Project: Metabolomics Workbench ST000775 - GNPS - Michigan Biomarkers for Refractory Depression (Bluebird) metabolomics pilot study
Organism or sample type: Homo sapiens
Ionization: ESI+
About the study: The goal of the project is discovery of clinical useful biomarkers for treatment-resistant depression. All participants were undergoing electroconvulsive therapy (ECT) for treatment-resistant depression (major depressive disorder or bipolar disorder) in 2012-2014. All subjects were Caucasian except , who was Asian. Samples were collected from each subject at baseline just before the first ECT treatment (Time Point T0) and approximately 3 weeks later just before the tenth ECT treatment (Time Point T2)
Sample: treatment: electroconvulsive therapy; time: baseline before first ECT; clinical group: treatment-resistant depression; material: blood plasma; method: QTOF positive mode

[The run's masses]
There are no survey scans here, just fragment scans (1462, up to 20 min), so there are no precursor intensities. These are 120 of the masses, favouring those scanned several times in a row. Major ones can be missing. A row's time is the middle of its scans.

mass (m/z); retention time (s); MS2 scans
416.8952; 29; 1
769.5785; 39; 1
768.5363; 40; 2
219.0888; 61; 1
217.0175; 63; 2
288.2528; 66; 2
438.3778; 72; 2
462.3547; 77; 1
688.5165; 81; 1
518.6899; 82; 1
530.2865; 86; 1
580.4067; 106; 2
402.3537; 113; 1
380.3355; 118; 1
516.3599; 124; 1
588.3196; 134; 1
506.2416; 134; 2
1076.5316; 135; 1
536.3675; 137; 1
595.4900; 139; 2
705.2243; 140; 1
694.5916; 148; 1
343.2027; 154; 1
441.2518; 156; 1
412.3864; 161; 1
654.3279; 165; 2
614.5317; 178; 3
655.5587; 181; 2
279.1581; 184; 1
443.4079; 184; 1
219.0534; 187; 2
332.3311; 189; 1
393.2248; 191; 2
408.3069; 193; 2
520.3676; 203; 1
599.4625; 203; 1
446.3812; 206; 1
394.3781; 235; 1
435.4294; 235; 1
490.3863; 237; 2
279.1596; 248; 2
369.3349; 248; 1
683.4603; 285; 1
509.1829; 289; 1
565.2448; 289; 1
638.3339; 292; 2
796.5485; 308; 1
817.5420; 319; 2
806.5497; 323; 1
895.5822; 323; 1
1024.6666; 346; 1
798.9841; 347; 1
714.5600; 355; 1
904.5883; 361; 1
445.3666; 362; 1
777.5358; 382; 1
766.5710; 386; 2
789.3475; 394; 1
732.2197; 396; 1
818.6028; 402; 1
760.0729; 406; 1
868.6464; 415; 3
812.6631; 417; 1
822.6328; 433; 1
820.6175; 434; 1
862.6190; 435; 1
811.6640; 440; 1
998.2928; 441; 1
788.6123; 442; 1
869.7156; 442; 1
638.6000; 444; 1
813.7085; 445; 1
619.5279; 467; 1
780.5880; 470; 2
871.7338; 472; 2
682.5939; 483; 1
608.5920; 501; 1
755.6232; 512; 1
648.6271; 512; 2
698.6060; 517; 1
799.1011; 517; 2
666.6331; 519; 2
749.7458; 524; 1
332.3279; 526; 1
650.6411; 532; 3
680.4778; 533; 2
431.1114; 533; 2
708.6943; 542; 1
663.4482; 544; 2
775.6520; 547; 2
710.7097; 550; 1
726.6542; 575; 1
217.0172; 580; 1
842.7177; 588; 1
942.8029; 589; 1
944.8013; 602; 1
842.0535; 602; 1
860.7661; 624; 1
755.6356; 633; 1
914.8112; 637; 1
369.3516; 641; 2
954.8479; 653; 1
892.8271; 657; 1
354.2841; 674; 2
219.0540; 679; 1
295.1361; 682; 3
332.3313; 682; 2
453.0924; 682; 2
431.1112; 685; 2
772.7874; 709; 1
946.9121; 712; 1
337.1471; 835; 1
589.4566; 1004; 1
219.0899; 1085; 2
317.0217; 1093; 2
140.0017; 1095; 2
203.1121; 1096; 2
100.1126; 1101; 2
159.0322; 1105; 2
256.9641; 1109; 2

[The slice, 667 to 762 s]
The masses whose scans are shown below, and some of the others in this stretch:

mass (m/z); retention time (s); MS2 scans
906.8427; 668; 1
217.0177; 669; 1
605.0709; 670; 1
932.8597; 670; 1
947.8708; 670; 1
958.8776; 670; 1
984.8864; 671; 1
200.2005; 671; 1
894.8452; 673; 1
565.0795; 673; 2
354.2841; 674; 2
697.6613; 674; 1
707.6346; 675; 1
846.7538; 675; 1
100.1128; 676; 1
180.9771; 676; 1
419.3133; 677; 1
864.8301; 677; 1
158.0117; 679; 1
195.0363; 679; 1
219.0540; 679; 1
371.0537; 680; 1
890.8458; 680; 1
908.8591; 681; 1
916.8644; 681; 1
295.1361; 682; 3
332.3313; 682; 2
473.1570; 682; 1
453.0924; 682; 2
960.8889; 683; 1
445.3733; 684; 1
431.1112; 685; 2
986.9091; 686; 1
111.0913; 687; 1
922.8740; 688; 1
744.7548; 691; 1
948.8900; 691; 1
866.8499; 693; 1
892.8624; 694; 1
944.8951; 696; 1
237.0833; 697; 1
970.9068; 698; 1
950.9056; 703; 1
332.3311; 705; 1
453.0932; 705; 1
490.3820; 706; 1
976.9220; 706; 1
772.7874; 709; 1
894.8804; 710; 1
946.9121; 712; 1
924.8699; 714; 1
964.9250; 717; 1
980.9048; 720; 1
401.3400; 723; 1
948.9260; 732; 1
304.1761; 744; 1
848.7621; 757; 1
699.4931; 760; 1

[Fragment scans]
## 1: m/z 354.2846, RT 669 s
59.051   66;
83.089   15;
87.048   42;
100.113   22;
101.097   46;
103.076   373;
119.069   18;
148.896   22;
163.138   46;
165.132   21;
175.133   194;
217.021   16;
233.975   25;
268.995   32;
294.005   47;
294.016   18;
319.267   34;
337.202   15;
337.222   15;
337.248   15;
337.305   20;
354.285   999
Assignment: Ion formula probably C17H40NO6+. Likely class: Organooxygen compounds.
Structure candidates for C17H36O6 [M+NH4]+, most likely first:
- CCCCOCCOCCOCCCCOCCOCCOC (in silico), p=0.15
- CCCCOCCOCCOCOCCOCCOCCCC, p=0.03
- other, p=0.82
Annotated peaks:
- m/z 354.285 C17H40NO6+ precursor
- m/z 175.133 C9H19O3+
- m/z 119.069 C5H11O3+
- m/z 103.076 C5H11O2+
- m/z 101.097 C6H13O+

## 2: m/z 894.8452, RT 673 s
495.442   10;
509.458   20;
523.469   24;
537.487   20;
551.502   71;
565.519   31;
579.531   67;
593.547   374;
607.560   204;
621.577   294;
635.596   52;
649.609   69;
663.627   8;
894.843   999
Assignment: Composition C56H112NO6+; not identified further. Likely class: Glycerolipids.
Annotated peaks:
- m/z 894.843 C56H112NO6+ precursor
- m/z 649.609 C42H81O4+
- m/z 635.596 C41H79O4+
- m/z 593.547 C38H73O4+
- m/z 579.531 C37H71O4+
- m/z 565.519 C36H69O4+
- m/z 551.502 C35H67O4+
- m/z 537.487 C34H65O4+
- m/z 523.469 C33H63O4+
- m/z 509.458 C32H61O4+

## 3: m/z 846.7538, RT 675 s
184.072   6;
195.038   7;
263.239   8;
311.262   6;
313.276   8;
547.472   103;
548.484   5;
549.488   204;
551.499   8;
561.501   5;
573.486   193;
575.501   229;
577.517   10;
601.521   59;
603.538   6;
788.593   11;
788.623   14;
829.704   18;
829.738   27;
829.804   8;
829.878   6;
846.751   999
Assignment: Lipid: TG 50:3 (C53H96O6, [M+NH4]+). Only the total of carbons and double bonds is known.
Annotated peaks:
- m/z 846.751 C53H100NO6+ precursor
- m/z 601.521 C39H69O4+
- m/z 577.517 C37H69O4+
- m/z 575.501 C37H67O4+
- m/z 573.486 C37H65O4+
- m/z 549.488 C35H65O4+
- m/z 547.472 C35H63O4+

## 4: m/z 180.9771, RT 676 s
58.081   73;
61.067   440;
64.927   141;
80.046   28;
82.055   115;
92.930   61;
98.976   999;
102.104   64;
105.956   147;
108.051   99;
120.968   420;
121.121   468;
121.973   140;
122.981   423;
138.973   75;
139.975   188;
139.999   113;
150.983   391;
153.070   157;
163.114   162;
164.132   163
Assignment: Reads as inorganic or metal-containing ion. This scan alone may not settle the call.

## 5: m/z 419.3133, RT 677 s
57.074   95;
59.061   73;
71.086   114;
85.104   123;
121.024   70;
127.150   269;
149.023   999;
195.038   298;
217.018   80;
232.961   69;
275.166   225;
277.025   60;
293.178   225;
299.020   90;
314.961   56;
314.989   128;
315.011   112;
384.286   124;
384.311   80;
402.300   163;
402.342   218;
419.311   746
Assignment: Small ions: 71.086 C5H11+, 59.061 C2H7N2+. Formula: undetermined. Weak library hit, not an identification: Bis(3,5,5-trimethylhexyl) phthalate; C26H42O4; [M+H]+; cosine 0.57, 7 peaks.

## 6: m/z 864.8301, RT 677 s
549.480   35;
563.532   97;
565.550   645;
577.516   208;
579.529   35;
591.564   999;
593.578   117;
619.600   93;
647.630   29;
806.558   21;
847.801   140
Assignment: Composition C55H110NO5+; not identified further. Likely class: Glycerolipids.
Annotated peaks:
- m/z 619.600 C41H79O3+

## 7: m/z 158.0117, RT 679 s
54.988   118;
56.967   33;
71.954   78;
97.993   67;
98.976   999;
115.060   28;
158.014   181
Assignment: Reads as inorganic or metal-containing ion.

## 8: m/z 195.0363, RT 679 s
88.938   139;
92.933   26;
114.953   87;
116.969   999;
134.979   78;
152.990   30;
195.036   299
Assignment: Reads as inorganic or metal-containing ion.

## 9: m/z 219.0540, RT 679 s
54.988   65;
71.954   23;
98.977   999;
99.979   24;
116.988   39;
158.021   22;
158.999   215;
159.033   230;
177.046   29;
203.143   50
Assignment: Reads as metal adduct ion.

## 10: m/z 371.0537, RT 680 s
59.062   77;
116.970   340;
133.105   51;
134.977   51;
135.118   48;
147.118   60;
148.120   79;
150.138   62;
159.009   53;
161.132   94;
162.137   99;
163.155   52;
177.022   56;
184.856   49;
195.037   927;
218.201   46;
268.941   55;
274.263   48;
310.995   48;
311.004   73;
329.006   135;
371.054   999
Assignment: Reads as metal adduct ion. This scan alone may not settle the call.

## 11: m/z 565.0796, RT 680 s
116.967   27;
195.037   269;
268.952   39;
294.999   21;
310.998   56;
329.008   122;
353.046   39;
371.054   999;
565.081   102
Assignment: Ranked ion formulas (unconfirmed): C27H22N2O8PS+ 0.13. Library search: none.

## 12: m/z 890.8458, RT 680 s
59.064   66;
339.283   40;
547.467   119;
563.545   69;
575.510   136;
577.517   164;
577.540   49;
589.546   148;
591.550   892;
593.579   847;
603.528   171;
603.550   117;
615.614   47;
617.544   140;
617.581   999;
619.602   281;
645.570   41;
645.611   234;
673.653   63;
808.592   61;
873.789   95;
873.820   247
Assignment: Ion formula probably C57H112NO5+.
Annotated peaks:
- m/z 673.653 C45H85O3+
- m/z 619.602 C41H79O3+
- m/z 577.517 C37H69O4+
- m/z 563.545 C37H71O3+

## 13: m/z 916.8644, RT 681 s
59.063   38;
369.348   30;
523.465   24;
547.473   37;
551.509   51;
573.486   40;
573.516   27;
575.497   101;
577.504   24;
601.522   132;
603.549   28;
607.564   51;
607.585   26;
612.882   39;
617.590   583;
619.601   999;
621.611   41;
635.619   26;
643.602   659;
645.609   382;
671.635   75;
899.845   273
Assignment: Ion formula probably C59H114NO5+. Likely class: Glycerolipids.
Annotated peaks:
- m/z 899.845 C59H111O5+ (NH3 lost)
- m/z 671.635 C45H83O3+
- m/z 643.602 C43H79O3+
- m/z 619.601 C41H79O3+
- m/z 617.590 C41H77O3+
- m/z 607.564 C39H75O4+
- m/z 551.509 C35H67O4+

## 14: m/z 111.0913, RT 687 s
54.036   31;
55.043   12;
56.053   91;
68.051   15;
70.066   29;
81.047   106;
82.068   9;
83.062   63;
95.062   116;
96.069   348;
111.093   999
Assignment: Composition C6H11N2+; not identified further. Likely class: Azoles.
Annotated peaks:
- m/z 111.093 C6H11N2+ precursor
- m/z 95.062 C5H7N2+ (CH4 lost)
- m/z 70.066 C4H8N+ (C2H3N lost)
- m/z 68.051 C4H6N+ (C2H5N lost)

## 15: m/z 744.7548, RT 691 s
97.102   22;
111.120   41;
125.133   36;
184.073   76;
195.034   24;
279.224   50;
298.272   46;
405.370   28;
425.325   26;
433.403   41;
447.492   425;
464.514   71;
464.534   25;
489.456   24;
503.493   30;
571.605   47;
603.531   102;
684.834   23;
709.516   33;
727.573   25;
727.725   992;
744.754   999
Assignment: C50H98NO2+; most likely C50H94O2 as [M+NH4]+. No structure assigned.

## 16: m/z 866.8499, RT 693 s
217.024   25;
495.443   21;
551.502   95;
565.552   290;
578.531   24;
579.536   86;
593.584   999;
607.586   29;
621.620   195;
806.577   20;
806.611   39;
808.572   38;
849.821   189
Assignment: Formula: undetermined. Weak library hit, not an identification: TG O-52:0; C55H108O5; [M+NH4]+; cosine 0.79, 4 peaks.

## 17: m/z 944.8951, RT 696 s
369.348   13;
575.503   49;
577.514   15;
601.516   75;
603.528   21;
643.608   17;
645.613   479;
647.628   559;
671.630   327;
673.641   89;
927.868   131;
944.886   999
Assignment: Formula: undetermined. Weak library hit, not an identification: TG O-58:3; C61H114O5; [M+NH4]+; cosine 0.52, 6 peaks.

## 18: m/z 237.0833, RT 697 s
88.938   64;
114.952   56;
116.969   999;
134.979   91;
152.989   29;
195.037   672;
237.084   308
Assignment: Reads as inorganic or metal-containing ion.

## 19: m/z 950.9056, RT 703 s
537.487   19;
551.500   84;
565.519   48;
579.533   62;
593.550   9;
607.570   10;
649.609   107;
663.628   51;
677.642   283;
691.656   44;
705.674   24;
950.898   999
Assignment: Lipid: TG 57:0 (C60H116O6, [M+NH4]+).
Annotated peaks:
- m/z 705.674 C46H89O4+
- m/z 691.656 C45H87O4+
- m/z 677.642 C44H85O4+
- m/z 663.628 C43H83O4+
- m/z 649.609 C42H81O4+
- m/z 579.533 C37H71O4+
- m/z 565.519 C36H69O4+
- m/z 537.487 C34H65O4+

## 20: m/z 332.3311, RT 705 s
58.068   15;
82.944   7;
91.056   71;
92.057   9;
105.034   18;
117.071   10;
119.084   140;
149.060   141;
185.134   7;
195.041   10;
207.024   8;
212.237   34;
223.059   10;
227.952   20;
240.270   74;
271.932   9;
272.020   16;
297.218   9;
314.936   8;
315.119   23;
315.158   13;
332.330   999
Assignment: Ion formula probably C23H42N+. This scan alone may not settle the call.

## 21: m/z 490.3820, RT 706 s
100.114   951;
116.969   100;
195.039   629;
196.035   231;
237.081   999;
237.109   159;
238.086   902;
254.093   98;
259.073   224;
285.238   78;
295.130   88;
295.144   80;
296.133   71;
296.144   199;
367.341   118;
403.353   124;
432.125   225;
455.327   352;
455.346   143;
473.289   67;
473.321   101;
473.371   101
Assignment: Mass differences fit H2O + NH3 to 455.346. Small ions: 100.114 C6H14N+. Formula: undetermined. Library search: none.

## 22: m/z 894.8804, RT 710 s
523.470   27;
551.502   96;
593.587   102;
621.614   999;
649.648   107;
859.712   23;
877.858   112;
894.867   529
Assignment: Ion formula probably C57H116NO5+.
Annotated peaks:
- m/z 877.858 C57H113O5+ (NH3 lost)
- m/z 649.648 C43H85O3+
- m/z 621.614 C41H81O3+
- m/z 593.587 C39H77O3+

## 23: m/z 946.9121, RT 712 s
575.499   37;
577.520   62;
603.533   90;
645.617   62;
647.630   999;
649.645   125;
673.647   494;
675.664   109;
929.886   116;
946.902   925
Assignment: Tentative: TG O-58:2 (C61H116O5, [M+NH4]+). Sum composition; the individual chains are not resolved. Belongs to ether triacylglycerol.
Annotated peaks:
- m/z 929.886 C61H117O5+ (NH3 lost)
- m/z 673.647 C45H85O3+
- m/z 647.630 C43H83O3+
- m/z 645.617 C43H81O3+
- m/z 577.520 C37H69O4+

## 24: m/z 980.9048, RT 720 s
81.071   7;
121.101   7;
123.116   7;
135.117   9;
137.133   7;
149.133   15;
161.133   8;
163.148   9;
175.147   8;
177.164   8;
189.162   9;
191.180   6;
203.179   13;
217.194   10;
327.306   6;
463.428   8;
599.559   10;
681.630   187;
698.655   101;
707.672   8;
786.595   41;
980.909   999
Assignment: Small ions: 163.148 C12H19+, 149.133 C11H17+. Formula: undetermined. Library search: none.

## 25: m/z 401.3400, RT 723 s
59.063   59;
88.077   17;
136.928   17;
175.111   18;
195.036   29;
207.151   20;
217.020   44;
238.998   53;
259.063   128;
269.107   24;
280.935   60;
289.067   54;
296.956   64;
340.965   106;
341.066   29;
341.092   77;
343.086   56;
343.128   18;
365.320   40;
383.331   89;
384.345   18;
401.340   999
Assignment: Ion formula probably C27H45O2+. This spectrum alone may not be enough to confirm it.

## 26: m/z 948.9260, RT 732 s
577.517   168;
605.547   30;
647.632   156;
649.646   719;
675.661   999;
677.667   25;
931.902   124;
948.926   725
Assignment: Ion formula probably C61H122NO5+.
Annotated peaks:
- m/z 948.926 C61H122NO5+ precursor
- m/z 931.902 C61H119O5+ (NH3 lost)
- m/z 675.661 C45H87O3+
- m/z 649.646 C43H85O3+
- m/z 647.632 C43H83O3+

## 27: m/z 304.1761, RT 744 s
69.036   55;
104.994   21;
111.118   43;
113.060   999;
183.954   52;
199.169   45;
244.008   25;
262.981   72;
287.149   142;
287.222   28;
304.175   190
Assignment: Tentatively C=C(C)C(=O)OCCOCCOCCOC(=O)C(=C)C or a related isomer (C14H22O6, [M+NH4]+). Likely class: Carboxylic acids and derivatives.
Structure candidates for C14H22O6 [M+NH4]+, most likely first:
- C=C(C)C(=O)OCCOCCOCCOC(=O)C(=C)C, p=0.47
- other, p=0.53
Annotated peaks:
- m/z 304.175 C14H26NO6+ precursor
- m/z 287.149 C14H23O6+ (NH3 lost)
- m/z 199.169 C12H23O2+
- m/z 113.060 C6H9O2+
- m/z 111.118 C8H15+

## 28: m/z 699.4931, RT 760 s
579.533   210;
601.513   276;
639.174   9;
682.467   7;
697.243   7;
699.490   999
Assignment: Composition C37H73NaO8P+; not identified further. This scan alone may not settle the call.

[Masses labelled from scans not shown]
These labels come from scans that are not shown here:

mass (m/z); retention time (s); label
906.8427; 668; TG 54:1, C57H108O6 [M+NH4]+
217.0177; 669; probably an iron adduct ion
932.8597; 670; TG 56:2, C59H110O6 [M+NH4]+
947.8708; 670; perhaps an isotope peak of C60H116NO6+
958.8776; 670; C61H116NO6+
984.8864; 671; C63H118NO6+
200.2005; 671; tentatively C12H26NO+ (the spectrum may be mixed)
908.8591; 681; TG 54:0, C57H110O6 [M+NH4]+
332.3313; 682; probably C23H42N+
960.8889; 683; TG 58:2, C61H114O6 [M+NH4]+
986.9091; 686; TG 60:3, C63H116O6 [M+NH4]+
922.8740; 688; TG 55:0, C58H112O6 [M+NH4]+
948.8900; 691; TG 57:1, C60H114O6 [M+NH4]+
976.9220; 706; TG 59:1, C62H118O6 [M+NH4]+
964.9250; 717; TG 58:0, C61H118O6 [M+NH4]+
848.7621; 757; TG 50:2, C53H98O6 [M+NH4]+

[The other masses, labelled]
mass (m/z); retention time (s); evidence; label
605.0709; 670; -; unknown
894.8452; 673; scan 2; C56H112NO6+
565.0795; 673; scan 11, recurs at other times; unknown (perhaps background, or a peak's tail)
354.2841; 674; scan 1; tentatively C17H40NO6+
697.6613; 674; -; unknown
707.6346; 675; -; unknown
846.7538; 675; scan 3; TG 50:3, C53H96O6 [M+NH4]+
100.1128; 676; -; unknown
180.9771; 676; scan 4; probably an inorganic or metal-containing ion
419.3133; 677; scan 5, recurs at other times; unknown (perhaps background, or a peak's tail)
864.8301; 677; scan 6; C55H110NO5+
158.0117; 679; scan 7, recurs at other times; probably an inorganic or metal-containing ion (perhaps background, or a peak's tail)
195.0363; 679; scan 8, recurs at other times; probably an inorganic or metal-containing ion (perhaps background, or a peak's tail)
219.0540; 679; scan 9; probably a metal adduct ion
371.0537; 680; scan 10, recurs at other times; probably a metal adduct ion (perhaps background, or a peak's tail)
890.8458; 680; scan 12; tentatively C57H112NO5+
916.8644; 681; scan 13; tentatively C59H114NO5+
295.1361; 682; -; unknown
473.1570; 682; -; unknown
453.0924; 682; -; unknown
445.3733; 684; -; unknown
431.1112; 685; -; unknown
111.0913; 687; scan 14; C6H11N2+
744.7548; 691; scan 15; probably C50H94O2 [M+NH4]+
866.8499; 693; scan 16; unknown
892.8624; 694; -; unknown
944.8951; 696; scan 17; unknown
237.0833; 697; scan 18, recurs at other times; probably an inorganic or metal-containing ion (perhaps background, or a peak's tail)
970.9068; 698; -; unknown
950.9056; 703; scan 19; TG 57:0, C60H116O6 [M+NH4]+
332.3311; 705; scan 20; tentatively C23H42N+
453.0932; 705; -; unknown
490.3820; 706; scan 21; unknown
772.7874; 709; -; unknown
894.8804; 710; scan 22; tentatively C57H116NO5+
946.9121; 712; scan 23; tentatively TG O-58:2 or an isomer, C61H116O5 [M+NH4]+
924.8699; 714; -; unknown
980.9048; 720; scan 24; unknown
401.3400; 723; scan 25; tentatively C27H45O2+
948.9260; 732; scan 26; tentatively C61H122NO5+
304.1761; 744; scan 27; tentatively C=C(C)C(=O)OCCOCCOCCOC(=O)C(=C)C or an isomer, C14H22O6 [M+NH4]+, usually a lab contaminant
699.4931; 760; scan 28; probably C37H73NaO8P+